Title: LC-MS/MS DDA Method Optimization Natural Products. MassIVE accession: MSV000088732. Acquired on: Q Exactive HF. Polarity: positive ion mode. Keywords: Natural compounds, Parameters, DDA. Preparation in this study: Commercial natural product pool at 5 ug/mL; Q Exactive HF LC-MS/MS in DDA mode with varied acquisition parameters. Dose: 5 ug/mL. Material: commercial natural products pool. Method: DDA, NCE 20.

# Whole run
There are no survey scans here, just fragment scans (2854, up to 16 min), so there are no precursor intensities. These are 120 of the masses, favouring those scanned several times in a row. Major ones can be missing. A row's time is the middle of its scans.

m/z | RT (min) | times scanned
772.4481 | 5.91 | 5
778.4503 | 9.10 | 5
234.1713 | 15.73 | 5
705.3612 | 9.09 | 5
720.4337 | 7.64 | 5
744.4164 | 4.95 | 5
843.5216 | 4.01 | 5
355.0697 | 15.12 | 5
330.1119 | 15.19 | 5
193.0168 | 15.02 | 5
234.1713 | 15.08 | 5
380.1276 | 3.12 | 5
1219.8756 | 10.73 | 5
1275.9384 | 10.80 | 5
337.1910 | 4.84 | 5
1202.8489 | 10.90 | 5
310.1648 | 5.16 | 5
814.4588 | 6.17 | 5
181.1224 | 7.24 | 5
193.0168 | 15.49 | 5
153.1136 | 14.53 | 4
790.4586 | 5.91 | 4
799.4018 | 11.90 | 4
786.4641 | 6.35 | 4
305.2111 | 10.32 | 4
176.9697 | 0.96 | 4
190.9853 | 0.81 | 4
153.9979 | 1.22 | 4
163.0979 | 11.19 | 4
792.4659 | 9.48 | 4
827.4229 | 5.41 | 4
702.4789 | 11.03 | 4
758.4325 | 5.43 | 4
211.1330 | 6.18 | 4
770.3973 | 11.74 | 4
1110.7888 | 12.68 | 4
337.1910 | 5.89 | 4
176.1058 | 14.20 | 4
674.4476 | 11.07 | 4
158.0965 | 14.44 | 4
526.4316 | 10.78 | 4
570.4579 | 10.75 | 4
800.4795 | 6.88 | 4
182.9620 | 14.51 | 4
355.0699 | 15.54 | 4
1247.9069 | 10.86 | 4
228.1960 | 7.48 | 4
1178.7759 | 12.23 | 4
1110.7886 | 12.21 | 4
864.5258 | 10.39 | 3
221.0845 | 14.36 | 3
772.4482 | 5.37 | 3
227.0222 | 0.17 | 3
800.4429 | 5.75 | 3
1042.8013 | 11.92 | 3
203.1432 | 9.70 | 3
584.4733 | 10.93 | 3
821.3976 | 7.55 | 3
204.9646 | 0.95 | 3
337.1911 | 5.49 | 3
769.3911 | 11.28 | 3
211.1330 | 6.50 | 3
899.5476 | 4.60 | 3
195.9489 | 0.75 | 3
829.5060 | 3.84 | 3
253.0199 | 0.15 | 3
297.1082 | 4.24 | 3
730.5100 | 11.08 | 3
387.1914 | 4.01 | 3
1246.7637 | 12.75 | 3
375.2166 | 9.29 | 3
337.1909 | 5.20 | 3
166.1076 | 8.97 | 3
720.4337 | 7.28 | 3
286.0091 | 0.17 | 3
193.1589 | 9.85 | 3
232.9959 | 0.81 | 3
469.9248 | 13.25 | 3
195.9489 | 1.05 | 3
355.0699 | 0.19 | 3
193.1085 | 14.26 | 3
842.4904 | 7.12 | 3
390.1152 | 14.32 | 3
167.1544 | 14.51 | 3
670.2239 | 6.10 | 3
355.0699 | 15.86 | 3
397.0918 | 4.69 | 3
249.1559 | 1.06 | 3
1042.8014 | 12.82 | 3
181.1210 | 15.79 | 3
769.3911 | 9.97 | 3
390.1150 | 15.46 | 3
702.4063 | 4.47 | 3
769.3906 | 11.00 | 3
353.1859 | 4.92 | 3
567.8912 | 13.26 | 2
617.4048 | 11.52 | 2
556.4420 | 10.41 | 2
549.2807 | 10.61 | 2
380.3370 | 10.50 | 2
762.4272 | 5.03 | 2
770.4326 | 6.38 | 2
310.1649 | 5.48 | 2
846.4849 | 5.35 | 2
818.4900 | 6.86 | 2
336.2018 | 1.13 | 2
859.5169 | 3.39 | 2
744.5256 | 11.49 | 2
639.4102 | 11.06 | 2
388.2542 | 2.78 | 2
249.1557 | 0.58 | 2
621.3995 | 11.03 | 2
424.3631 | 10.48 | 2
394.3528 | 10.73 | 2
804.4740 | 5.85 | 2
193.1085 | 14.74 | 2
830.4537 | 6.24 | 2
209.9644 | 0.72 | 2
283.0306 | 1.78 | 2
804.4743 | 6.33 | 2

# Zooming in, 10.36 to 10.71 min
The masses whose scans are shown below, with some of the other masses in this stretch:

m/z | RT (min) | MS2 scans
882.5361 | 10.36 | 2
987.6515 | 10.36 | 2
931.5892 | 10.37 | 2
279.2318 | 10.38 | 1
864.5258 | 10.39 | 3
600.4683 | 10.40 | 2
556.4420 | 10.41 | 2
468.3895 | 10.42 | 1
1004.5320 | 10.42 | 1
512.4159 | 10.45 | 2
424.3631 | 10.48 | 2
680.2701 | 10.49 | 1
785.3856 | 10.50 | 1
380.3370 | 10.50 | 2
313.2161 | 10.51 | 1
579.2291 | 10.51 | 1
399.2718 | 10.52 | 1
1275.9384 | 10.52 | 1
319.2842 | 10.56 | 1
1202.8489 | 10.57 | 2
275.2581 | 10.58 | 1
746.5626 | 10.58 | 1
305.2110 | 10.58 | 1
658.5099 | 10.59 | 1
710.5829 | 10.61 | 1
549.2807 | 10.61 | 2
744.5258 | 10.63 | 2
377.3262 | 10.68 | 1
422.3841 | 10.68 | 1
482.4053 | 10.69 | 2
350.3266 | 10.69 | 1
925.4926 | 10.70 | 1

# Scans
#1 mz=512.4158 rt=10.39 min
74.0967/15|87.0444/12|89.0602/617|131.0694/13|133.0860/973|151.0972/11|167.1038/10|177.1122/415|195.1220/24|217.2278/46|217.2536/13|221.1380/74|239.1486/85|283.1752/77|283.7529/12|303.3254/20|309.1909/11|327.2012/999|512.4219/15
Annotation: Likely formula C26H54O8 ([M+NH4]+, ion C26H58NO8+). Likely class: Organooxygen compounds.
Peak formulas, by exact mass:
89.0602 C4H9O2+
133.0860 C6H13O3+
177.1122 C8H17O4+
221.1380 C10H21O5+
239.1486 C10H23O6+
283.1752 C12H27O7+
327.2012 C14H31O8+
512.4219 precursor
Ranked candidates for C26H54O8 [M+NH4]+:
Dodecylheptaglycol, CCCCCCCCCCCCOCCOCCOCCOCCOCCOCCOCCO (0.38)
CCCCCCCCCCC(C)OCCOCCOCCOCCOCCOCCOCCO (in silico) (0.04)
CCCCCCCC(CCCC)OCCOCCOCCOCCOCCOCCOCCO (0.04)
something else (0.54)

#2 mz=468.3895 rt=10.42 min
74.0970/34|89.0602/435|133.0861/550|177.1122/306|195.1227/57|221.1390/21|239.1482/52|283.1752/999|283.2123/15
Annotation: Likely formula C24H50O7 ([M+NH4]+, ion C24H54NO7+). Likely class: Organooxygen compounds.
Peak formulas, by exact mass:
195.1227 C8H19O5+
239.1482 C10H23O6+
283.1752 C12H27O7+

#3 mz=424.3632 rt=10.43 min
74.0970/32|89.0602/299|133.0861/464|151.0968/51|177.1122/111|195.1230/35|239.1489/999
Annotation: [M+NH4]+ of C22H46O6; probably Laureth-5, CCCCCCCCCCCCOCCOCCOCCOCCOCCO or a near isomer.
Peak formulas, by exact mass:
151.0968 C6H15O4+
239.1489 C10H23O6+
Ranked candidates for C22H46O6 [M+NH4]+:
Laureth-5, CCCCCCCCCCCCOCCOCCOCCOCCOCCO (0.48)
CCCCCCCCCCC(C)OCCOCCOCCOCCOCCO (0.17)
CCCCCCCCCC(CC)OCCOCCOCCOCCOCCO (0.09)
CCCCCCCC(CCCC)OCCOCCOCCOCCOCCO (0.04)
something else (0.22)

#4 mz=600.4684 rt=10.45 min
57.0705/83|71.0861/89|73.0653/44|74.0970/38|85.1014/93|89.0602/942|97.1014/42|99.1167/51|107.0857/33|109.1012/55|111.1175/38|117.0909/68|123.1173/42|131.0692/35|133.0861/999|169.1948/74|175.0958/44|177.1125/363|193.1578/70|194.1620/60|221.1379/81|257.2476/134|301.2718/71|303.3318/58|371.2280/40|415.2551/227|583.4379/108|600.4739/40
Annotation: Level 2: Polidocanol | C30H62O10 | [M+NH4]+ | CCCCCCCCCCCCOCCOCCOCCOCCOCCOCCOCCOCCOCCO Chain, branch and double-bond positions are not determined. Compound class: Organooxygen compounds.
Peak formulas, by exact mass:
57.0705 C4H9+
71.0861 C5H11+
73.0653 C4H9O+
85.1014 C6H13+
89.0602 C4H9O2+
97.1014 C7H13+
99.1167 C7H15+
111.1175 C8H15+
117.0909 C6H13O2+
133.0861 C6H13O3+
169.1948 C12H25+
175.0958 C8H15O4+
177.1125 C8H17O4+
221.1379 C10H21O5+
257.2476 C16H33O2+
371.2280 C16H35O9+
415.2551 C18H39O10+
600.4739 precursor

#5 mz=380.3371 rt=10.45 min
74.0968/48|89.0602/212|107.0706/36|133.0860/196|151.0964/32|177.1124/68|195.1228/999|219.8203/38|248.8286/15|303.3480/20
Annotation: [M+NH4]+ of C20H42O5; a weak lead is 3,6,9,12-Tetraoxatetracosan-1-ol, CCCCCCCCCCCCOCCOCCOCCOCCO or something close to it. Likely class: Organooxygen compounds.
Peak formulas, by exact mass:
195.1228 C8H19O5+

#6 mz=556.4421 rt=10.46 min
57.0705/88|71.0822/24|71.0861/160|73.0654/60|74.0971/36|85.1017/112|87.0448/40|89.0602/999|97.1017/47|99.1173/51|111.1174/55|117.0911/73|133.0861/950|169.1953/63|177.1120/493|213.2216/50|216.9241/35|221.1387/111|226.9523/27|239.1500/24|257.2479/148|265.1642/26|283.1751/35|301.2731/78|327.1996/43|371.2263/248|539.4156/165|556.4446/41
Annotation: [M+NH4]+ of C28H58O9; probably Octaethylene glycol monododecyl ether, CCCCCCCCCCCCOCCOCCOCCOCCOCCOCCOCCOCCO or a near isomer. Likely class: Organooxygen compounds.
Peak formulas, by exact mass:
57.0705 C4H9+
71.0861 C5H11+
73.0654 C4H9O+
85.1017 C6H13+
87.0448 C4H7O2+
89.0602 C4H9O2+
97.1017 C7H13+
99.1173 C7H15+
111.1174 C8H15+
117.0911 C6H13O2+
133.0861 C6H13O3+
169.1953 C12H25+
177.1120 C8H17O4+
213.2216 C14H29O+
221.1387 C10H21O5+
257.2479 C16H33O2+
301.2731 C18H37O3+
539.4156 C28H59O9+ (NH3 lost)
556.4446 precursor

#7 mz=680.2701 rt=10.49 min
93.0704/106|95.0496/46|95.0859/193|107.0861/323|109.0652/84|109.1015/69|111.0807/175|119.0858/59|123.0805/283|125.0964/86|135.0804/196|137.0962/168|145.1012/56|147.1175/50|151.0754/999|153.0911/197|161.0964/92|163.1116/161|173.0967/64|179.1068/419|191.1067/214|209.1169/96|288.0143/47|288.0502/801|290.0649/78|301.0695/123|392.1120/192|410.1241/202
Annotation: Ion formula C36H42NO12+; adduct and structure open. Likely class: Naphthofurans.
Peak formulas, by exact mass:
93.0704 C7H9+
95.0496 C6H7O+
95.0859 C7H11+
107.0861 C8H11+
109.0652 C7H9O+
109.1015 C8H13+
111.0807 C7H11O+
119.0858 C9H11+
123.0805 C8H11O+
125.0964 C8H13O+
135.0804 C9H11O+
137.0962 C9H13O+
145.1012 C11H13+
147.1175 C11H15+
151.0754 C9H11O2+
153.0911 C9H13O2+
161.0964 C11H13O+
163.1116 C11H15O+
173.0967 C12H13O+
179.1068 C11H15O2+
191.1067 C12H15O2+
209.1169 C12H17O3+
288.0502 C14H10NO6+
392.1120 C22H18NO6+
410.1241 C22H20NO7+

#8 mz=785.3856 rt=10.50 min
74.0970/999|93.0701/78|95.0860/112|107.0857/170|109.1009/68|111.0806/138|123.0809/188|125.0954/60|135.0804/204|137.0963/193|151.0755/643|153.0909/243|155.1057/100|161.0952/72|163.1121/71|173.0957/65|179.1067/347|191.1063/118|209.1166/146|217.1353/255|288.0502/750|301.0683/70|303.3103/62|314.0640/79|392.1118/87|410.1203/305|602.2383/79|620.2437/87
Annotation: Best ion formula, uncertain: C41H57N2O13+.
Peak formulas, by exact mass:
74.0970 C4H12N+
93.0701 C7H9+
95.0860 C7H11+
107.0857 C8H11+
109.1009 C8H13+
111.0806 C7H11O+
123.0809 C8H11O+
125.0954 C8H13O+
135.0804 C9H11O+
137.0963 C9H13O+
151.0755 C9H11O2+
153.0909 C9H13O2+
163.1121 C11H15O+
173.0957 C12H13O+
179.1067 C11H15O2+
191.1063 C12H15O2+
209.1166 C12H17O3+
288.0502 C14H10NO6+
410.1203 C19H22O10+•

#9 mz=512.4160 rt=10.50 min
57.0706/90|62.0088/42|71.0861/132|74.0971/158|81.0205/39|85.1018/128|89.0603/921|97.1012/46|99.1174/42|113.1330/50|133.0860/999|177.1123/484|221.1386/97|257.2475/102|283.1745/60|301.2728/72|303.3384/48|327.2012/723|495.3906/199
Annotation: Likely formula C26H54O8 ([M+NH4]+, ion C26H58NO8+).
Peak formulas, by exact mass:
57.0706 C4H9+
71.0861 C5H11+
85.1018 C6H13+
89.0603 C4H9O2+
97.1012 C7H13+
99.1174 C7H15+
113.1330 C8H17+
133.0860 C6H13O3+
177.1123 C8H17O4+
221.1386 C10H21O5+
257.2475 C16H33O2+
283.1745 C12H27O7+
327.2012 C14H31O8+
495.3906 C26H55O8+ (NH3 lost)

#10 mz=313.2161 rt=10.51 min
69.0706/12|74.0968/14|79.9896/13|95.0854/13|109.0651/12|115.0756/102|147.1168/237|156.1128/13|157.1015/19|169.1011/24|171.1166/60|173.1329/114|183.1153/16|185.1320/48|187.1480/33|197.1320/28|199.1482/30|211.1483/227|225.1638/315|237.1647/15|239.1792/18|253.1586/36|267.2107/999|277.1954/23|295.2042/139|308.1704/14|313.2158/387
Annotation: Ion formula C21H29O2+; adduct and structure open. Likely class: Prenol lipids.
Peak formulas, by exact mass:
115.0756 C6H11O2+
147.1168 C11H15+
171.1166 C13H15+
173.1329 C13H17+
185.1320 C14H17+
211.1483 C16H19+
225.1638 C17H21+ (C4H8O2 lost)
267.2107 C20H27+ (CH2O2 lost)
313.2158 precursor

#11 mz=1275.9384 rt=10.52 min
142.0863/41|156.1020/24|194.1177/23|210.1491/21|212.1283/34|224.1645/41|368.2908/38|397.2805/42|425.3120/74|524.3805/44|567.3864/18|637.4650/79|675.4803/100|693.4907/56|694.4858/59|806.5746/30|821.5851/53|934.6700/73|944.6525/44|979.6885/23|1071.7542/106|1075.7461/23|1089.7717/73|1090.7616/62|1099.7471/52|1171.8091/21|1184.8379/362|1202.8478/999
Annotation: [M+NH4]+ of C66H119N11O12; a weak lead is CC=CCC(C)C(O)C1C(=O)NC(CC)C(=O)N(C)CC(=O)N(C)C(CCCC)C(=O)NC(CC(C)C)C(=O)N(C)C(CC(C)C)C(=O)NC(CC(C)C)C(=O)NC(C)C(=O)N(C)C(CC(C)C)C(=O)N(C)C(CC(C)C)C(=O)N(C)C(C(C)C)C(=O)N1C or something close to it.
Peak formulas, by exact mass:
142.0863 C7H12NO2+
224.1645 C13H22NO2+
934.6700 C48H88N9O9+
1071.7542 C56H99N10O10+
1090.7616 C55H100N11O11+
1184.8379 C64H112N8O12+•
1202.8478 C62H112N11O12+ (C4H11N lost)

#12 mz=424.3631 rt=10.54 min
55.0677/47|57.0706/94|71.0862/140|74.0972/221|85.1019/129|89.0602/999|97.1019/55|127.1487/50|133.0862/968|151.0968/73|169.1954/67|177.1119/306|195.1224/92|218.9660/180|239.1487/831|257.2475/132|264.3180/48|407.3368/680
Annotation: Ion formula C22H50NO6+; adduct and structure open.
Peak formulas, by exact mass:
57.0706 C4H9+
71.0862 C5H11+
85.1019 C6H13+
97.1019 C7H13+
127.1487 C9H19+
151.0968 C6H15O4+
169.1954 C12H25+
195.1224 C8H19O5+
239.1487 C10H23O6+
407.3368 C22H47O6+ (NH3 lost)

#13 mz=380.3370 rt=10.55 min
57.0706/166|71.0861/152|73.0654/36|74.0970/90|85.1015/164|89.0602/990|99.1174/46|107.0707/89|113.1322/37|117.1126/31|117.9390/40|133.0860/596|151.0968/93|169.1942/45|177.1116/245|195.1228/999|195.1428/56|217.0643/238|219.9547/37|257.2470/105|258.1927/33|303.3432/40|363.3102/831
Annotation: [M+NH4]+ of C20H42O5; probably 3,6,9,12-Tetraoxatetracosan-1-ol, CCCCCCCCCCCCOCCOCCOCCOCCO or a near isomer. Likely class: Organooxygen compounds.
Peak formulas, by exact mass:
57.0706 C4H9+
71.0861 C5H11+
85.1015 C6H13+
99.1174 C7H15+
107.0707 C4H11O3+
151.0968 C6H15O4+
195.1228 C8H19O5+
363.3102 C20H43O5+ (NH3 lost)

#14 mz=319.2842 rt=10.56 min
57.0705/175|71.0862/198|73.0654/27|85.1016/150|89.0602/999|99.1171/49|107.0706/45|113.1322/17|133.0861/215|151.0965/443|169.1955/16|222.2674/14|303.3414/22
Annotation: Level 2: Triethylene Glycol Monododecyl Ether | C18H38O4 | [M+H]+ | CCCCCCCCCCCCOCCOCCOCCO Chain isomers are possible.
Peak formulas, by exact mass:
57.0705 C4H9+
71.0862 C5H11+
73.0654 C4H9O+
85.1016 C6H13+
99.1171 C7H15+
107.0706 C4H11O3+
151.0965 C6H15O4+

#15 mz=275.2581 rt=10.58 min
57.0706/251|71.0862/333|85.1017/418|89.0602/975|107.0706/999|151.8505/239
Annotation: [M+H]+ of C16H34O3; probably 2-(2-dodecoxyethoxy)ethanol, CCCCCCCCCCCCOCCOCCO or a near isomer. Likely class: Organooxygen compounds.
Peak formulas, by exact mass:
57.0706 C4H9+
71.0862 C5H11+
85.1017 C6H13+
107.0706 C4H11O3+

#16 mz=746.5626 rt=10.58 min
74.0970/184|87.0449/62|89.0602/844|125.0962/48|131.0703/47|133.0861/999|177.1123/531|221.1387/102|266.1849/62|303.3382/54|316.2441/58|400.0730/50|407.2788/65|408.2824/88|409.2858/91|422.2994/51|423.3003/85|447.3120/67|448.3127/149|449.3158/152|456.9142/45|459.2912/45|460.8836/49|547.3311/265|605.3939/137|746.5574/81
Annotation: Best ion formula, uncertain: C37H80NO13+.
Peak formulas, by exact mass:
87.0449 C4H7O2+
89.0602 C4H9O2+
125.0962 C8H13O+
131.0703 C6H11O3+
133.0861 C6H13O3+
177.1123 C8H17O4+
221.1387 C10H21O5+
407.2788 C24H39O5+
746.5574 precursor
Ranked candidates for C37H76O13 [M+NH4]+:
CCCCCCCCCCCCCOCCOCCOCCOCCOCCOCCOCCOCCOCCOCCOCCOCCO (0.16)
CCCCCCCCCCCC(C)OCCOCCOCCOCCOCCOCCOCCOCCOCCOCCOCCOCCO (in silico) (0.06)
something else (0.78)

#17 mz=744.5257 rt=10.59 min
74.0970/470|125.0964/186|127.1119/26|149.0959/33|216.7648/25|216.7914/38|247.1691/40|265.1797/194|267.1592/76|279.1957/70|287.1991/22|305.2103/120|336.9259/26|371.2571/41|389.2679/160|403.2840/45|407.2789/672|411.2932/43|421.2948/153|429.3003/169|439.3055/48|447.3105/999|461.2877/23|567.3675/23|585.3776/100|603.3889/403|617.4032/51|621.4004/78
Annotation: Ion formula C40H74NO11+; adduct and structure open. This scan alone may not settle the call.
Peak formulas, by exact mass:
125.0964 C8H13O+
247.1691 C16H23O2+
265.1797 C16H25O3+
267.1592 C15H23O4+
279.1957 C17H27O3+
389.2679 C24H37O4+
403.2840 C25H39O4+
407.2789 C24H39O5+
421.2948 C25H41O5+
439.3055 C25H43O6+

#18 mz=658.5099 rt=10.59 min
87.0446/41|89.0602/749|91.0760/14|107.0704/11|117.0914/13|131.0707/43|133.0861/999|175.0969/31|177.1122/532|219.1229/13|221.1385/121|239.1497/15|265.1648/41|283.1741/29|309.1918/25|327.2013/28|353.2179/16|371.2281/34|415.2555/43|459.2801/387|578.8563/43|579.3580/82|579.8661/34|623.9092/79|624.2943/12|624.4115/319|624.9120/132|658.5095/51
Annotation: Likely formula C33H68O11 ([M+NH4]+, ion C33H72NO11+). Likely class: Organooxygen compounds.
Peak formulas, by exact mass:
87.0446 C4H7O2+
89.0602 C4H9O2+
131.0707 C6H11O3+
133.0861 C6H13O3+
177.1122 C8H17O4+
221.1385 C10H21O5+
265.1648 C12H25O6+
459.2801 C20H43O11+
658.5095 precursor
Ranked candidates for C33H68O11 [M+NH4]+:
CCCCCCCCCCCC(C)OCCOCCOCCOCCOCCOCCOCCOCCOCCOCCO (0.18)
C13-Alcohol-10-ethoxylate, CCCCCCCCCCCCCOCCOCCOCCOCCOCCOCCOCCOCCOCCOCCO (0.11)
something else (0.71)

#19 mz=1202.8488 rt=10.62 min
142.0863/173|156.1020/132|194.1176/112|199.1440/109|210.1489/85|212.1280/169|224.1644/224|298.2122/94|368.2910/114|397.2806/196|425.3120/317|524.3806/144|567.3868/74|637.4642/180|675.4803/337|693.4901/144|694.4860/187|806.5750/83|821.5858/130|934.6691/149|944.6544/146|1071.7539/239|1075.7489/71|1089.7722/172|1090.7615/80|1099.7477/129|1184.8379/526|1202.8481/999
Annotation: Ion formula C62H112N11O12+; adduct and structure open.
Peak formulas, by exact mass:
142.0863 C7H12NO2+
156.1020 C8H14NO2+
194.1176 C11H16NO2+
199.1440 C10H19N2O2+
210.1489 C12H20NO2+
212.1280 C11H18NO3+
224.1644 C13H22NO2+
298.2122 C15H28N3O3+
368.2910 C20H38N3O3+
944.6544 C49H86N9O9+
1071.7539 C56H99N10O10+
1075.7489 C55H99N10O11+
1089.7722 C61H101N8O9+
1099.7477 C57H99N10O11+
1184.8379 C62H110N11O11+ (H2O lost)
1202.8481 precursor

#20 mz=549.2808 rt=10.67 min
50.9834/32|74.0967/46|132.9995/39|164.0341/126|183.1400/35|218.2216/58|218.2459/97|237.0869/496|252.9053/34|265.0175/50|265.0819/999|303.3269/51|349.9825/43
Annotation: [M+H]+ of C28H40N2O9: Antimycin A, CCCCCCC1C(=O)OC(C)C(NC(=O)c2cccc(NC=O)c2O)C(=O)OC(C)C1OC(=O)CC(C)C, or an isomer much like it. Likely class: Benzene and substituted derivatives.
Peak formulas, by exact mass:
74.0967 C4H12N+
164.0341 C8H6NO3+
237.0869 C11H13N2O4+
265.0819 C12H13N2O5+
Ranked candidates for C28H40N2O9 [M+H]+:
Antimycin A, CCCCCCC1C(=O)OC(C)C(NC(=O)c2cccc(NC=O)c2O)C(=O)OC(C)C1OC(=O)CC(C)C (0.41)
Antimycin A1a, CCCCCCC1C(=O)OC(C)C(NC(=O)c2cccc(NC=O)c2O)C(=O)OC(C)C1OC(=O)C(C)CC (0.18)
something else (0.41)

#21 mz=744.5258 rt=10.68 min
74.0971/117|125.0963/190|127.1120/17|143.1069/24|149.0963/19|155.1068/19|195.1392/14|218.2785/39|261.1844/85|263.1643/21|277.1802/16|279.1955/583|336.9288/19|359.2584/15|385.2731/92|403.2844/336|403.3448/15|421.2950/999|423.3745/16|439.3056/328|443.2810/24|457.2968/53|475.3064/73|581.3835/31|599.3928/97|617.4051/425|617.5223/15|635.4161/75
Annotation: Likely formula C40H70O11 ([M+NH4]+, ion C40H74NO11+). This scan alone may not settle the call.
Peak formulas, by exact mass:
125.0963 C8H13O+
261.1844 C17H25O2+
279.1955 C17H27O3+
385.2731 C25H37O3+
403.2844 C25H39O4+
421.2950 C25H41O5+
439.3056 C25H43O6+

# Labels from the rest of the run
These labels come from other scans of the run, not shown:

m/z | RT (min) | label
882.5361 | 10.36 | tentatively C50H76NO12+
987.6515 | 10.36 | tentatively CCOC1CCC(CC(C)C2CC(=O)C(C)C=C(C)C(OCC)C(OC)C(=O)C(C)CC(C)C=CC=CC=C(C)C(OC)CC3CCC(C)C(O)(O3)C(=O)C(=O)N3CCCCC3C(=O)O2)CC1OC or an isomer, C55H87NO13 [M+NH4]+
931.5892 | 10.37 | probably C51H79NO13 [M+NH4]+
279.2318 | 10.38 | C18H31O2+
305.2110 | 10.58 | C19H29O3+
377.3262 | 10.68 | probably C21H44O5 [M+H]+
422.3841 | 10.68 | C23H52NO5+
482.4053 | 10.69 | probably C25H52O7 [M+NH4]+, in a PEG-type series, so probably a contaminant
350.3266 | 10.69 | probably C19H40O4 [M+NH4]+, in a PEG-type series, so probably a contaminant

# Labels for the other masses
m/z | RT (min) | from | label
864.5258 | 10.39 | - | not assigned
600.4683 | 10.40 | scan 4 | putatively Polidocanol or an isomer, C30H62O10 [M+NH4]+, usually a lab contaminant
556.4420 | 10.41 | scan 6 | likely Octaethylene glycol monododecyl ether or an isomer, C28H58O9 [M+NH4]+, usually a lab contaminant
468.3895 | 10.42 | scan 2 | probably C24H50O7 [M+NH4]+, in a PEG-type series, so probably a contaminant
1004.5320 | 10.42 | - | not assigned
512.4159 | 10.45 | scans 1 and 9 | probably C26H54O8 [M+NH4]+, in a PEG-type series, so probably a contaminant
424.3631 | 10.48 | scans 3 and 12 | likely Laureth-5 or an isomer, C22H46O6 [M+NH4]+, usually a lab contaminant
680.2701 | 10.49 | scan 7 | C36H42NO12+
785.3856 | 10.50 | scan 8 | tentatively C41H57N2O13+
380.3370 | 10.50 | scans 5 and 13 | likely 3,6,9,12-Tetraoxatetracosan-1-ol or an isomer, C20H42O5 [M+NH4]+, usually a lab contaminant
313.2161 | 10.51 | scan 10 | C21H29O2+
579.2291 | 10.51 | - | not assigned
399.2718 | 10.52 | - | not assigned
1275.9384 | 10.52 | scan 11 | tentatively CC=CCC(C)C(O)C1C(=O)NC(CC)C(=O)N(C)CC(=O)N(C)C(CCCC)C(=O)NC(CC(C)C)C(=O)N(C)C(CC(C)C)C(=O)NC(CC(C)C)C(=O)NC(C)C(=O)N(C)C(CC(C)C)C(=O)N(C)C(CC(C)C)C(=O)N(C)C(C(C)C)C(=O)N1C or an isomer, C66H119N11O12 [M+NH4]+
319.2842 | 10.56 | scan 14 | putatively Triethylene Glycol Monododecyl Ether or an isomer, C18H38O4 [M+H]+, usually a lab contaminant
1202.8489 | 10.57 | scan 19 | C62H112N11O12+
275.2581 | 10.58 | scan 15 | likely 2-(2-dodecoxyethoxy)ethanol or an isomer, C16H34O3 [M+H]+, usually a lab contaminant
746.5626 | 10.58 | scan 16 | tentatively C37H80NO13+
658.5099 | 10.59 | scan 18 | probably C33H68O11 [M+NH4]+
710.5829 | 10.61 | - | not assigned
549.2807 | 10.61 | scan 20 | Antimycin A or an isomer, C28H40N2O9 [M+H]+
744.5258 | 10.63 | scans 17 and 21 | probably C40H70O11 [M+NH4]+
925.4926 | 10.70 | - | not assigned